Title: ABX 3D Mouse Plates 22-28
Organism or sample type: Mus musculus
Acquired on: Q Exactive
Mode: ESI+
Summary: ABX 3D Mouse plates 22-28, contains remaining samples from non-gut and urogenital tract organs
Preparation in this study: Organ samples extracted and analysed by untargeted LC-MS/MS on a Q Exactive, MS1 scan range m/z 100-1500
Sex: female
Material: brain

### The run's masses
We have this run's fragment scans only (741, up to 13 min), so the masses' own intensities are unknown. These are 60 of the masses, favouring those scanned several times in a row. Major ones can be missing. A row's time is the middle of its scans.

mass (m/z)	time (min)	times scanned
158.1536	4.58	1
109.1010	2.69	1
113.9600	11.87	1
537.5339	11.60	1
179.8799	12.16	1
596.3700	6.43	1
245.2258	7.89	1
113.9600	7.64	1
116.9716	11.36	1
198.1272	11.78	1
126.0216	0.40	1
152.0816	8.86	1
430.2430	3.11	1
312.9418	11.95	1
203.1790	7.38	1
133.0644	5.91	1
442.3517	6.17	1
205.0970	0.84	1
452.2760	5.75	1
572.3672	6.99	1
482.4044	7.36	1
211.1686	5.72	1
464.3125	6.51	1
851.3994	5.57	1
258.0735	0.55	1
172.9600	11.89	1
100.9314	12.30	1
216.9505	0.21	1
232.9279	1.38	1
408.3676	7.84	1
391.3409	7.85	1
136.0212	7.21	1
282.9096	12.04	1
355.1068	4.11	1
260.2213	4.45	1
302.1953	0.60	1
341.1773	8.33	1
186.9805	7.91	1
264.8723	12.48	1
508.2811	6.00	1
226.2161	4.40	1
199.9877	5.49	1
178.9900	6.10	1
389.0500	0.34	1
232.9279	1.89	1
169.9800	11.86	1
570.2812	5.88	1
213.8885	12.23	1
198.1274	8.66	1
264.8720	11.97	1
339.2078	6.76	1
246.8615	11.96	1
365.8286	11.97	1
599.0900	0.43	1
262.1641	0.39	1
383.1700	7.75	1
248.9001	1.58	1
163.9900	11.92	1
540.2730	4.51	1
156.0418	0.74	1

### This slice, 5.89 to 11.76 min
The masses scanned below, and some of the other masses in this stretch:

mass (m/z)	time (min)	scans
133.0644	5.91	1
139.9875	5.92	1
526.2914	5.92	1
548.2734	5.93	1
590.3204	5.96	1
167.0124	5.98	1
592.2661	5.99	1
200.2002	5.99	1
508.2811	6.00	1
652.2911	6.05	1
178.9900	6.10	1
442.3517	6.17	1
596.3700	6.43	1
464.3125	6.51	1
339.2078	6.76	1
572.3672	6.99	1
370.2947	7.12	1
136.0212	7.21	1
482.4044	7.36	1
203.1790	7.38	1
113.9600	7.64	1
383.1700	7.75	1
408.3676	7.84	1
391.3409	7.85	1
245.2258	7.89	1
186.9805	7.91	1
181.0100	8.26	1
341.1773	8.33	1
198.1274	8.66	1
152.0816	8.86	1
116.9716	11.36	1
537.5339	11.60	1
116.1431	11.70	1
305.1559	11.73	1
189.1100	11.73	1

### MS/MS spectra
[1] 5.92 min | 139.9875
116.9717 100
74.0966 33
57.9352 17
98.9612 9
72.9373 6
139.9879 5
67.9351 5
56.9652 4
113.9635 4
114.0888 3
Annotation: Likely inorganic or metal-containing ion.

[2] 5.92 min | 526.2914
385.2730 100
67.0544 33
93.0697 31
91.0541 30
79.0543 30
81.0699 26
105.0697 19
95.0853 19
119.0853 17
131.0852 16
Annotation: Level 3: LPE 22:6 | C27H44NO7P | [M+H]+. Double-bond position and branching are not determined.
Peak assignments: 67.0544 = C5H7+; 79.0543 = C6H7+; 81.0699 = C6H9+; 91.0541 = C7H7+; 93.0697 = C7H9+; 95.0853 = C7H11+; 105.0697 = C8H9+; 119.0853 = C9H11+; 131.0852 = C10H11+; 385.2730 = C25H37O3+

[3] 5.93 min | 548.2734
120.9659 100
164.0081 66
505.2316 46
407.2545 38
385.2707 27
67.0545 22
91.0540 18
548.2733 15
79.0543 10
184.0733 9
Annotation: Appears at about the same time as scan 2, and together they fit one molecule, C27H44NO7P, as [M+H]+ there and [M+Na]+ here. The ion is then C27H44NNaO7P+.
Peak assignments: 67.0545 = C5H7+; 79.0543 = C6H7+; 91.0540 = C7H7+; 164.0081 = C2H8NNaO4P+; 407.2545 = C25H36NaO3+; 505.2316 = C25H39NaO7P+ (loss of C2H5N); 548.2733 = C27H44NNaO7P+ (precursor)

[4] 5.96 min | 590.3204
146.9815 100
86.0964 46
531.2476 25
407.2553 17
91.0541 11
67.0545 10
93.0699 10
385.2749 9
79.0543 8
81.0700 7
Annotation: A weak lead: LPC 22:6, C30H50NO7P, [M+Na]+.
Peak assignments: 67.0545 = C5H7+; 79.0543 = C6H7+; 81.0700 = C6H9+; 86.0964 = C5H12N+; 91.0541 = C7H7+; 93.0699 = C7H9+; 146.9815 = C2H5NaO4P+; 531.2476 = C27H41NaO7P+ (loss of C3H9N)

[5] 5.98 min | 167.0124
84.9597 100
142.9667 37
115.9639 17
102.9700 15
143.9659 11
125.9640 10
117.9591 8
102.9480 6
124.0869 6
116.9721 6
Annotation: Likely inorganic or metal-containing ion.

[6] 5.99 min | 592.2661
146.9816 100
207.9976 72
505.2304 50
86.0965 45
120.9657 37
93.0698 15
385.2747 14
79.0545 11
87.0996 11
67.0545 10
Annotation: A weak lead: LPS 22:6, C28H44NO9P, [M+Na]+.
Peak assignments: 67.0545 = C5H7+; 79.0545 = C6H7+; 86.0965 = C5H12N+; 93.0698 = C7H9+; 146.9816 = C2H5NaO4P+; 207.9976 = C3H8NNaO6P+

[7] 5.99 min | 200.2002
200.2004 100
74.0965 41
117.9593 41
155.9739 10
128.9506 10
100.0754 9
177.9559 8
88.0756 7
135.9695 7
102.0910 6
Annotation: Composition C12H26NO+; not identified further. A better scan would help confirm this.

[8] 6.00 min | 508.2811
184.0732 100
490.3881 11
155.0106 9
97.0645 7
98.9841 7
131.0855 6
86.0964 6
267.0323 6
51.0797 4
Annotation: Tentative composition C27H43NO6P+. This ion alone may not settle the call.
Peak assignments: 86.0964 = C5H12N+; 97.0645 = C6H9O+; 98.9841 = H4O4P+; 131.0855 = C10H11+; 155.0106 = C3H8O5P+; 184.0732 = C5H15NO4P+

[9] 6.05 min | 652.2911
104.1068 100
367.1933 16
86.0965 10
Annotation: Fragments with one fitting formula: 104.1068 C5H14NO+, 86.0965 C5H12N+. Possible markers: 104.1068 (choline).

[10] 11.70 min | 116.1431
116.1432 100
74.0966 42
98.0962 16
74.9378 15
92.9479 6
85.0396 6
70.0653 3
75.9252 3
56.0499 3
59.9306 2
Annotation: Ion C7H18N+, likely [M+H]+ of C7H17N; structure open.

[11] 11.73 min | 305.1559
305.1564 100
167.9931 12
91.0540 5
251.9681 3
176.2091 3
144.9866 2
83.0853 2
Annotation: Composition C12H26NaO7+; not identified further. This ion alone may not settle the call.

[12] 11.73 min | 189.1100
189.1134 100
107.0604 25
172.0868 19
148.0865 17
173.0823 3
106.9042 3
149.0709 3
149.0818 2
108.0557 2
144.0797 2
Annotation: Fragments with one fitting formula: 108.0557 C5H6N3+, 107.0604 C6H7N2+.

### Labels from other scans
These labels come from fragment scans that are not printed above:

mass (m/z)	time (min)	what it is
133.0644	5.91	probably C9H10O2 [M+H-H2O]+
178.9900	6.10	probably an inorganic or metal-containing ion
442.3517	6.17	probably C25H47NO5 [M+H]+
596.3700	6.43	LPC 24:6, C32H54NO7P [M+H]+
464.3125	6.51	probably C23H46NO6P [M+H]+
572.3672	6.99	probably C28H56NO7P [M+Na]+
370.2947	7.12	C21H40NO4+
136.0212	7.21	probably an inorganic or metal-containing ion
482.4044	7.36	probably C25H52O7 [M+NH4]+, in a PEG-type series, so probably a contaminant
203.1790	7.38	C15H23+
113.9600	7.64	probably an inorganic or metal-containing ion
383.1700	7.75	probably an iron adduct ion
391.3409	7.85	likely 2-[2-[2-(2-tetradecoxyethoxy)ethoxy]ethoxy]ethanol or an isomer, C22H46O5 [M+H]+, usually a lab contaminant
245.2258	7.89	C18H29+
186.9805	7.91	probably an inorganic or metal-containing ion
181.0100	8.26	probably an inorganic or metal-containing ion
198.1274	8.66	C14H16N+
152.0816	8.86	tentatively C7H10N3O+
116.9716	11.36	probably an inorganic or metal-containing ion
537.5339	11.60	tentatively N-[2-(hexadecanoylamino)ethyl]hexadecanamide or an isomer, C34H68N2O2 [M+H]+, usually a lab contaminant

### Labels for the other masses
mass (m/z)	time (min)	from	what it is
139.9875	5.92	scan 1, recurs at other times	probably an inorganic or metal-containing ion (perhaps background, or a peak's tail)
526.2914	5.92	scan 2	LPE 22:6, C27H44NO7P [M+H]+
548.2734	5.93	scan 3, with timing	probably [M+Na]+ of the molecule that gives 526.2914 (LPE 22:6)
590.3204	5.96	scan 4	tentatively LPC 22:6, C30H50NO7P [M+Na]+
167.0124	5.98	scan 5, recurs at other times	probably an inorganic or metal-containing ion (perhaps background, or a peak's tail)
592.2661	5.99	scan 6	tentatively LPS 22:6, C28H44NO9P [M+Na]+
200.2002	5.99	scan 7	probably C12H26NO+
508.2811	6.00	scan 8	tentatively C27H43NO6P+
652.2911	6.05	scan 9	unassigned
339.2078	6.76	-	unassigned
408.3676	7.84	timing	probably [M+NH4]+ of the molecule that gives 391.3409 (C22H46O5), usually a lab contaminant
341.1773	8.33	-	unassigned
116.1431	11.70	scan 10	probably C7H17N [M+H]+
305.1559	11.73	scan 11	probably C12H26NaO7+
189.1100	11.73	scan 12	unassigned

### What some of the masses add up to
- At 5.92 min, 2 masses probably come from one molecule, LPE 22:6 (C27H44NO7P): 526.2914 [M+H]+ and 548.2734 [M+Na]+.
- At 7.85 min, 2 masses probably come from one molecule, likely 2-[2-[2-(2-tetradecoxyethoxy)ethoxy]ethoxy]ethanol or an isomer (C22H46O5), usually a lab contaminant: 391.3409 [M+H]+ and 408.3676 [M+NH4]+.